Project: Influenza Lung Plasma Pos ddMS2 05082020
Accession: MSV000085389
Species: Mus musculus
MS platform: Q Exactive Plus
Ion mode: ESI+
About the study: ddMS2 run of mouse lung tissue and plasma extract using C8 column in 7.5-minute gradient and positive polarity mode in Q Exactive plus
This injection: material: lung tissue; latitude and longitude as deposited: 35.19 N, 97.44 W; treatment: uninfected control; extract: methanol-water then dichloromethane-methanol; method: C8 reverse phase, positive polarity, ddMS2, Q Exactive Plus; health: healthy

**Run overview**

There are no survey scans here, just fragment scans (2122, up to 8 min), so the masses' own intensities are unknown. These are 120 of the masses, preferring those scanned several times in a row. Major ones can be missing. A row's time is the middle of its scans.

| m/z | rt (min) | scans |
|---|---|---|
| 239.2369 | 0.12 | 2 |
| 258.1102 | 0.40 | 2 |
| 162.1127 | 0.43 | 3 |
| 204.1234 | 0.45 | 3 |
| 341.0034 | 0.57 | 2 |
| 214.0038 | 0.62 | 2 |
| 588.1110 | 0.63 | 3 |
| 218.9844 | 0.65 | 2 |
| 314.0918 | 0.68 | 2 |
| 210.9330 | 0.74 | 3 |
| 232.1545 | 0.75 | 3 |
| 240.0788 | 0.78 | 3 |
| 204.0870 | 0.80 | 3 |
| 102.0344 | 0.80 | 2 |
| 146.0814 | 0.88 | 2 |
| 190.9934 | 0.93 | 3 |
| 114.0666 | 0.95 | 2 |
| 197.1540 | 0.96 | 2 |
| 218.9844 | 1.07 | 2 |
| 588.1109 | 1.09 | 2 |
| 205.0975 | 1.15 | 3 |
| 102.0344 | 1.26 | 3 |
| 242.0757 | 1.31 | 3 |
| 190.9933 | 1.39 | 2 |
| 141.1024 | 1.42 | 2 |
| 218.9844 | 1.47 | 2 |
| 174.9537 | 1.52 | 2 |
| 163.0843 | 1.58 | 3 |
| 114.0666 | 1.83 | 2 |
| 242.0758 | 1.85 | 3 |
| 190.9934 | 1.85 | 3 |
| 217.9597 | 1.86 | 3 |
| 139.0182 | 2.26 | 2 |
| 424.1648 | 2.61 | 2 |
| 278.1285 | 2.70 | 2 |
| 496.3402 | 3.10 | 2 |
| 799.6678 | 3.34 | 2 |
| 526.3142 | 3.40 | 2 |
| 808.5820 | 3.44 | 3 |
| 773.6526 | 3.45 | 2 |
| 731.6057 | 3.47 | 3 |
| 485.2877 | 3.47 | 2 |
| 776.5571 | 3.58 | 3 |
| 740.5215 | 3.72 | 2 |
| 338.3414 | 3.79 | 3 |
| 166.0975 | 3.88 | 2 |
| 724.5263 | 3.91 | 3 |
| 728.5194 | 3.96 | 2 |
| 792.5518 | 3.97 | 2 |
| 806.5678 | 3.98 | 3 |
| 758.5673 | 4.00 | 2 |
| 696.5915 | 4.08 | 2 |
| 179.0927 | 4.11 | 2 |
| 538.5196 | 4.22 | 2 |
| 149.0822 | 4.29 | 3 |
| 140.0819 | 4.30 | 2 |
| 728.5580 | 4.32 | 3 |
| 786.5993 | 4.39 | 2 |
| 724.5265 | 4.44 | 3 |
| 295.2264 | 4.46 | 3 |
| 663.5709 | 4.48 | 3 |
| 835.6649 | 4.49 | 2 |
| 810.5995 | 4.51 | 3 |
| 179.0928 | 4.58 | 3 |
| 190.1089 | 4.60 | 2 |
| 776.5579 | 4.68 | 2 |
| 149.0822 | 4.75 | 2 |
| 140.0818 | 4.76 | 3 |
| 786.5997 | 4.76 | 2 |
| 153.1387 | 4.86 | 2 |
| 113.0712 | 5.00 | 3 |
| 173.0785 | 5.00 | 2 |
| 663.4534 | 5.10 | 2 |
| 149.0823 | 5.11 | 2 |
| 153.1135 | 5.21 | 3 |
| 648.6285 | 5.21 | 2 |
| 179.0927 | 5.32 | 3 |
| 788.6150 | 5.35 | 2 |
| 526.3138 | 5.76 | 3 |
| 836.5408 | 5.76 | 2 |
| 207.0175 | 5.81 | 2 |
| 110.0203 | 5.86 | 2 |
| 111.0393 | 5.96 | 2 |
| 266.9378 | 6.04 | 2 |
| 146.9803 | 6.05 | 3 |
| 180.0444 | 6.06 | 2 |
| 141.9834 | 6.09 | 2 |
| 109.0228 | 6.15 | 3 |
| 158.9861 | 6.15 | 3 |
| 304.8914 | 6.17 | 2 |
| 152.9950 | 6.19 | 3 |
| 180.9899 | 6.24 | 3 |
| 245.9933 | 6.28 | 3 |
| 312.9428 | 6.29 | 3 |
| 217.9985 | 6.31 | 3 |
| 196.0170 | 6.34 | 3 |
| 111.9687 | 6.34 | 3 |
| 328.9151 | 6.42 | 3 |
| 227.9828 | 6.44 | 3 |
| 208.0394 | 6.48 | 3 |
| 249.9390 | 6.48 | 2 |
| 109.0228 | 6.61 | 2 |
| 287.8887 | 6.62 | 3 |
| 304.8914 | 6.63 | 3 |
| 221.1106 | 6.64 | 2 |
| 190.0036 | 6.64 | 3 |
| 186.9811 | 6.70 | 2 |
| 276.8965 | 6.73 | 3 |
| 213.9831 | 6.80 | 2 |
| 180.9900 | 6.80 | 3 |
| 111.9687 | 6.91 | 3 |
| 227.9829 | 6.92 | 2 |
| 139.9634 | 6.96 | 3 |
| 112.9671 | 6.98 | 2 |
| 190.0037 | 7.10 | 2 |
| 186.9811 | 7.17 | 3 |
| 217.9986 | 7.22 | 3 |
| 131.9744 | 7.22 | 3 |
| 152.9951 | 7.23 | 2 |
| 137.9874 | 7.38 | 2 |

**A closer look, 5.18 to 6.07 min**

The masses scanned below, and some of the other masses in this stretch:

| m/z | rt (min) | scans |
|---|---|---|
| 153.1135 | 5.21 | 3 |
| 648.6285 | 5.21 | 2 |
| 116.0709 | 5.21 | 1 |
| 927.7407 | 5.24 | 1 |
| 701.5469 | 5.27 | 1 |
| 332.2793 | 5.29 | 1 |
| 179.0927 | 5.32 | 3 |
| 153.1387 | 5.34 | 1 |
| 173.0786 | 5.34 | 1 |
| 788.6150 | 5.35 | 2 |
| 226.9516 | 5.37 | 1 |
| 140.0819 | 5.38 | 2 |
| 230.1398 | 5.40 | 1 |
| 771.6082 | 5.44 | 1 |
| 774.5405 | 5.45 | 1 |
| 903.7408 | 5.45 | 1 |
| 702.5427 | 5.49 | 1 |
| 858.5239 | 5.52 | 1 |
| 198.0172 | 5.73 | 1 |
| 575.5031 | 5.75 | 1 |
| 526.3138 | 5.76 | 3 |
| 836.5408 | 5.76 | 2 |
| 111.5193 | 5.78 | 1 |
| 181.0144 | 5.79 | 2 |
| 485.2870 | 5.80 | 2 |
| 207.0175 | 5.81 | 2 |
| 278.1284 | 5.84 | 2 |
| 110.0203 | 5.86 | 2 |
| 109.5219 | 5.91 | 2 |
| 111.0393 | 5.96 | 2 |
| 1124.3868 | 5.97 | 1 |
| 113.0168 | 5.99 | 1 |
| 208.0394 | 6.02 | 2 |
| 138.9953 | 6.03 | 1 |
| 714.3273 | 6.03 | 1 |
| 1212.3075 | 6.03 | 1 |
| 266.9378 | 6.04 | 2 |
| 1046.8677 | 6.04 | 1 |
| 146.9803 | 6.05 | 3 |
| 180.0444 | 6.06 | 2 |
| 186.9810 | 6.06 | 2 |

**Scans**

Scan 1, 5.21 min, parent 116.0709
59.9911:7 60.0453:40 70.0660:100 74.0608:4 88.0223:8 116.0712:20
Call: [M+H]+ of C5H9NO2, probably Proline, O=C(O)C1CCCN1. Class: Carboxylic acids and derivatives.
Annotated peaks: 60.0453 = C2H6NO+ (C3H4O lost); 70.0660 = C4H8N+ pyrrolinium (proline/pyrrolidine immonium); 74.0608 = C3H8NO+ (C2H2O lost); 116.0712 = precursor
Ranked candidates for C5H9NO2 [M+H]+: Proline, O=C(O)C1CCCN1, p=85%; something else, p=15%

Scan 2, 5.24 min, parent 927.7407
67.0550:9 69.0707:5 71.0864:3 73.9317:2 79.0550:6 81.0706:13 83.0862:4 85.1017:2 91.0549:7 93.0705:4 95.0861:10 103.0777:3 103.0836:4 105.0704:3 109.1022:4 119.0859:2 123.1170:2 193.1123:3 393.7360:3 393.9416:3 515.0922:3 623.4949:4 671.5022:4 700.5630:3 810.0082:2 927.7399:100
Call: Low-mass fragments fit 123.1170 C9H15+, 119.0859 C9H11+, 109.1022 C8H13+, 105.0704 C8H9+, 95.0861 C7H11+, 93.0705 C7H9+, 91.0549 C7H7+, 85.1017 C6H13+, 83.0862 C6H11+, 81.0706 C6H9+, 79.0550 C6H7+, 71.0864 C5H11+, 69.0707 C5H9+, 67.0550 C5H7+. Commonly read as 91.0549 (benzyl or tropylium), though other structures fit. No formula scored well. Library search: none.

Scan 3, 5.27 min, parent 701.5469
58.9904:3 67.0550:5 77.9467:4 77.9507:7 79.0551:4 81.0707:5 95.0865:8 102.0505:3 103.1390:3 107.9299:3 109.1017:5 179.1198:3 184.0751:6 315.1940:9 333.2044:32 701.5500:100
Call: Ion formula probably C45H74NaO4+.
Annotated peaks: 67.0550 = C5H7+; 79.0551 = C6H7+; 81.0707 = C6H9+; 95.0865 = C7H11+; 109.1017 = C8H13+; 315.1940 = C18H28NaO3+; 333.2044 = C18H30NaO4+; 701.5500 = precursor

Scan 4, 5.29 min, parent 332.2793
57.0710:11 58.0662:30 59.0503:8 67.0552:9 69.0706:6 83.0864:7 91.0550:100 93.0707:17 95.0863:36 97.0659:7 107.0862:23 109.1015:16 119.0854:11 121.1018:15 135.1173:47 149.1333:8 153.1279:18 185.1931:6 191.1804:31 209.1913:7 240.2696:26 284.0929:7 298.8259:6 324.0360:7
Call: Ion formula probably C18H38NO4+. The call may need more than this one scan.
Annotated peaks: 57.0710 = C4H9+; 59.0503 = C3H7O+; 67.0552 = C5H7+; 69.0706 = C5H9+; 83.0864 = C6H11+; 91.0550 = C7H7+; 93.0707 = C7H9+; 95.0863 = C7H11+; 97.0659 = C6H9O+; 107.0862 = C8H11+; 109.1015 = C8H13+; 119.0854 = C9H11+; 121.1018 = C9H13+; 135.1173 = C10H15+; 149.1333 = C11H17+; 153.1279 = C10H17O+; 240.2696 = C16H34N+ (C2H4O4 lost)

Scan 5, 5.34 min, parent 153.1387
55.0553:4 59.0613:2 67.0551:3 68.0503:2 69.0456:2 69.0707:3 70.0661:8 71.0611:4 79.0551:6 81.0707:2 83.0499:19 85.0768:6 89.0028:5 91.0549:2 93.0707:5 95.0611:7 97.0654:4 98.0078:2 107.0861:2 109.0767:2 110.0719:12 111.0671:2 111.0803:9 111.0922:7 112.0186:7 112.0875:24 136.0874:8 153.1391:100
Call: Ion formula probably C9H17N2+. This scan alone may not settle the call.

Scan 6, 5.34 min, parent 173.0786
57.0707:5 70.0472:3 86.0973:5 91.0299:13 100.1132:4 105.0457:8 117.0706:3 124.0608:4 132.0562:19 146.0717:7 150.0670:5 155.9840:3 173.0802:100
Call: Low-mass fragments fit 91.0299 C5H3N2+, 57.0707 C4H9+. No formula scored well. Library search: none.

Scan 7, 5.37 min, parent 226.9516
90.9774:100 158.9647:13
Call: Likely salt cluster ion.

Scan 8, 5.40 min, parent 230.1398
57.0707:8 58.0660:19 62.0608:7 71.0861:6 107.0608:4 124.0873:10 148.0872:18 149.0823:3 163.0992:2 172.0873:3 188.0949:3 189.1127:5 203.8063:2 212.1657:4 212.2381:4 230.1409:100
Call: Ion formula probably C12H16N5+.
Annotated peaks: 57.0707 = C4H9+ (C8H7N5 lost); 58.0660 = C3H8N+ (C9H8N4 lost); 71.0861 = C5H11+ (C7H5N5 lost); 107.0608 = C6H7N2+ (C6H9N3 lost); 124.0873 = C6H10N3+ (C6H6N2 lost); 148.0872 = C8H10N3+ (C4H6N2 lost); 149.0823 = C7H9N4+ (C5H7N lost); 163.0992 = C8H11N4+ (C4H5N lost); 172.0873 = C10H10N3+ (C2H6N2 lost); 188.0949 = C9H10N5+ (C3H6 lost); 230.1409 = precursor

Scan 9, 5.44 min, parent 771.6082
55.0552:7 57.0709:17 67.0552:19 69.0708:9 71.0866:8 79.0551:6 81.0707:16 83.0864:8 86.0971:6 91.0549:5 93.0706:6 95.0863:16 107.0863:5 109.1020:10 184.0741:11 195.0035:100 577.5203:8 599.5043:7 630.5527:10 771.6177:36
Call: Low-mass fragments fit 109.1020 C8H13+, 95.0863 C7H11+, 93.0706 C7H9+, 86.0971 C5H12N+, 83.0864 C6H11+, 81.0707 C6H9+, 79.0551 C6H7+, 71.0866 C5H11+, 69.0708 C5H9+, 67.0552 C5H7+, 57.0709 C4H9+, 55.0552 C4H7+. No formula scored well. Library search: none.

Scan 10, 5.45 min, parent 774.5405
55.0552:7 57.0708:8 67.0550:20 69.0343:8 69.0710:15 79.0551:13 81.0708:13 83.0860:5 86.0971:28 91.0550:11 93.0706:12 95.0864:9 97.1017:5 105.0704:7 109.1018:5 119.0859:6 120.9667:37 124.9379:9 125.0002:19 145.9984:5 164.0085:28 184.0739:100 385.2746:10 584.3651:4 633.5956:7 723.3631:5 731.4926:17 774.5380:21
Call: Ion formula probably C45H77NO7P+. Class: Glycerophospholipids. This scan alone may not settle the call.
Annotated peaks: 55.0552 = C4H7+; 57.0708 = C4H9+; 67.0550 = C5H7+; 69.0343 = C4H5O+; 69.0710 = C5H9+; 79.0551 = C6H7+; 81.0708 = C6H9+; 83.0860 = C6H11+; 86.0971 = C5H12N+; 91.0550 = C7H7+; 93.0706 = C7H9+; 95.0864 = C7H11+; 97.1017 = C7H13+; 105.0704 = C8H9+; 109.1018 = C8H13+; 119.0859 = C9H11+; 125.0002 = C2H6O4P+; 184.0739 = C5H15NO4P+; 731.4926 = C42H70NO7P+•

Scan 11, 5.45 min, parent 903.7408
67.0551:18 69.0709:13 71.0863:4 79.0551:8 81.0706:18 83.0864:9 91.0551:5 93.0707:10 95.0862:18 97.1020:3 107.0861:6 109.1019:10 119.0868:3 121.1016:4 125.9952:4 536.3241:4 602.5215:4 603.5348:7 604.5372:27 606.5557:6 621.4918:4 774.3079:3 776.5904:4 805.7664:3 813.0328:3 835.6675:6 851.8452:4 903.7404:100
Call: Losses from the precursor: H3PO4 to 805.7664. Low-mass fragments fit 121.1016 C9H13+, 119.0868 C9H11+, 109.1019 C8H13+, 107.0861 C8H11+, 97.1020 C7H13+, 95.0862 C7H11+, 93.0707 C7H9+, 91.0551 C7H7+, 83.0864 C6H11+, 81.0706 C6H9+, 79.0551 C6H7+, 71.0863 C5H11+, 69.0709 C5H9+, 67.0551 C5H7+. Commonly read as 91.0551 (benzyl or tropylium), though other structures fit. No formula scored well. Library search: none.

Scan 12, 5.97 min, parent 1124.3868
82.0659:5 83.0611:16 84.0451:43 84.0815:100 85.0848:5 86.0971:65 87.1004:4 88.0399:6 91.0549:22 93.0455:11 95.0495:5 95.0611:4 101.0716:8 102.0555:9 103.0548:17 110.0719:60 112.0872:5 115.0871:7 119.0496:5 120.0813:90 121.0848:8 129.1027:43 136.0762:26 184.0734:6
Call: Low-mass fragments fit 120.0813 C8H10N+, 115.0871 C5H11N2O+, 110.0719 C5H8N3+, 103.0548 C8H7+, 102.0555 C4H8NO2+, 101.0716 C4H9N2O+, 93.0455 C5H5N2+, 91.0549 C7H7+, 88.0399 C3H6NO2+, 86.0971 C5H12N+, 84.0815 C5H10N+, 84.0451 C4H6NO+, 83.0611 C4H7N2+. Commonly read as 120.0813 (phenylalanine immonium), 110.0719 (histidine immonium), 91.0549 (benzyl or tropylium), though other structures fit. No formula scored well. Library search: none.

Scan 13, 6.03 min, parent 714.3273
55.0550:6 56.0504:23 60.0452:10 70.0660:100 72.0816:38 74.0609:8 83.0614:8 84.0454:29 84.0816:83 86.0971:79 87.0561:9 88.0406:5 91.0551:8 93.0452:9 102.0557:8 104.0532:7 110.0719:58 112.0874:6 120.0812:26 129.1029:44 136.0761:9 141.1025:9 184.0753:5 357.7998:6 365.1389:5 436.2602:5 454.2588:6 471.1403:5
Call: Low-mass fragments fit 129.1029 C6H13N2O+, 120.0812 C8H10N+, 112.0874 C5H10N3+, 110.0719 C5H8N3+, 102.0557 C4H8NO2+, 93.0452 C5H5N2+, 91.0551 C7H7+, 87.0561 C3H7N2O+, 86.0971 C5H12N+, 84.0816 C5H10N+, 84.0454 C4H6NO+, 83.0614 C4H7N2+, 74.0609 C3H8NO+, 72.0816 C4H10N+, 70.0660 C4H8N+, 60.0452 C2H6NO+, 56.0504 C3H6N+, 55.0550 C4H7+. Commonly read as 120.0812 (phenylalanine immonium), 110.0719 (histidine immonium), 84.0816 (lysine or pipecolate immonium), though other structures fit. No formula scored well. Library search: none.

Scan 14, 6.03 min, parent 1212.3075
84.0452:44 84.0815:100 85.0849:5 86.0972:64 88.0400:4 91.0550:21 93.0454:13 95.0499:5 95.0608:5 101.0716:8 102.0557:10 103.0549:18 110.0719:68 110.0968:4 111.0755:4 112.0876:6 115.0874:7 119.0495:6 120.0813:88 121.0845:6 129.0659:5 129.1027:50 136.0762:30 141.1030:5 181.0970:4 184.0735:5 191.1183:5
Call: Low-mass fragments fit 141.1030 C7H13N2O+, 120.0813 C8H10N+, 115.0874 C5H11N2O+, 112.0876 C5H10N3+, 110.0719 C5H8N3+, 103.0549 C8H7+, 102.0557 C4H8NO2+, 101.0716 C4H9N2O+, 93.0454 C5H5N2+, 91.0550 C7H7+, 86.0972 C5H12N+, 84.0815 C5H10N+, 84.0452 C4H6NO+. Commonly read as 120.0813 (phenylalanine immonium), 110.0719 (histidine immonium), 91.0550 (benzyl or tropylium), though other structures fit. No formula scored well. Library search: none.

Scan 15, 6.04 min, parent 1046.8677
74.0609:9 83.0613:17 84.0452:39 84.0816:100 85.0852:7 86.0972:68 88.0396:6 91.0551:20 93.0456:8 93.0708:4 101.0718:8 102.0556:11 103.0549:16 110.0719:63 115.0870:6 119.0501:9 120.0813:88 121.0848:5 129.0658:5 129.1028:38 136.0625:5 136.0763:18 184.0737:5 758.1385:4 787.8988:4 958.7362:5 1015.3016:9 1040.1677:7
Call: Low-mass fragments fit 120.0813 C8H10N+, 115.0870 C5H11N2O+, 110.0719 C5H8N3+, 103.0549 C8H7+, 102.0556 C4H8NO2+, 101.0718 C4H9N2O+, 93.0456 C5H5N2+, 91.0551 C7H7+, 88.0396 C3H6NO2+, 86.0972 C5H12N+, 84.0816 C5H10N+, 84.0452 C4H6NO+, 83.0613 C4H7N2+, 74.0609 C3H8NO+. Commonly read as 120.0813 (phenylalanine immonium), 110.0719 (histidine immonium), 91.0551 (benzyl or tropylium), though other structures fit. No formula scored well. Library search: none.

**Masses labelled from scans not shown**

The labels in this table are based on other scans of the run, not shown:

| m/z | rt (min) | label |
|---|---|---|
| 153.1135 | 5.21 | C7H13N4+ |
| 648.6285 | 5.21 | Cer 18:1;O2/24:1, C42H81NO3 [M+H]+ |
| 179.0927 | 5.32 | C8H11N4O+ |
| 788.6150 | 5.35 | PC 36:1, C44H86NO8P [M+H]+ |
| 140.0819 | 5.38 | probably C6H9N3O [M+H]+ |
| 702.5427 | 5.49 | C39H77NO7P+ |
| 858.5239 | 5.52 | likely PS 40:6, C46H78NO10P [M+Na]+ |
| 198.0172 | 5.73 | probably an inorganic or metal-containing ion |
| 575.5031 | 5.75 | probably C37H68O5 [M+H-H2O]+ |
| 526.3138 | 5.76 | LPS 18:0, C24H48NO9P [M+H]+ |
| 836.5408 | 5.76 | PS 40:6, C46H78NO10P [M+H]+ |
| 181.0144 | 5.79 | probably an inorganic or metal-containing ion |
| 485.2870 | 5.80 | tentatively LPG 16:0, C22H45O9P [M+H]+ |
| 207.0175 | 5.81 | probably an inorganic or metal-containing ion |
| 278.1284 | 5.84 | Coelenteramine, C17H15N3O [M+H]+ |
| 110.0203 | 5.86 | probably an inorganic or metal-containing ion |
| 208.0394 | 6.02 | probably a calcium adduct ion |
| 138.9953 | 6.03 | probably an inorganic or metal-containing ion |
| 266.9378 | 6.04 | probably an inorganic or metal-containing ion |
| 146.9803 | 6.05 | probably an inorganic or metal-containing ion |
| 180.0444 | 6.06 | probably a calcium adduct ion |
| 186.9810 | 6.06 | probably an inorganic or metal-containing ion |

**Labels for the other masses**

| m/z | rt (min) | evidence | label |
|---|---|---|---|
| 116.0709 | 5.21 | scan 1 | likely Proline, C5H9NO2 [M+H]+ |
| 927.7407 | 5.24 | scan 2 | not assigned |
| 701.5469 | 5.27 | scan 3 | tentatively C45H74NaO4+ |
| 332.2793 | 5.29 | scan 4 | tentatively C18H38NO4+ |
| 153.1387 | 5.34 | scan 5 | tentatively C9H17N2+ |
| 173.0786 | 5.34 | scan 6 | not assigned |
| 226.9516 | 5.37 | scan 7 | probably a salt cluster ion |
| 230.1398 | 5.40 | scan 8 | tentatively C12H16N5+ |
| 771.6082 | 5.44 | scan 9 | not assigned |
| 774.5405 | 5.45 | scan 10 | tentatively C45H77NO7P+ |
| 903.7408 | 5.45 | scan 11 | not assigned |
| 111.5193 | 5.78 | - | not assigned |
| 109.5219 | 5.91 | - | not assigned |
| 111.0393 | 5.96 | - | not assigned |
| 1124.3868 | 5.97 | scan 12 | not assigned |
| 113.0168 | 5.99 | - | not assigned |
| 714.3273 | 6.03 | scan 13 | not assigned |
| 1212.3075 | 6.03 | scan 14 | not assigned |
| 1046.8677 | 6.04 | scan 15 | not assigned |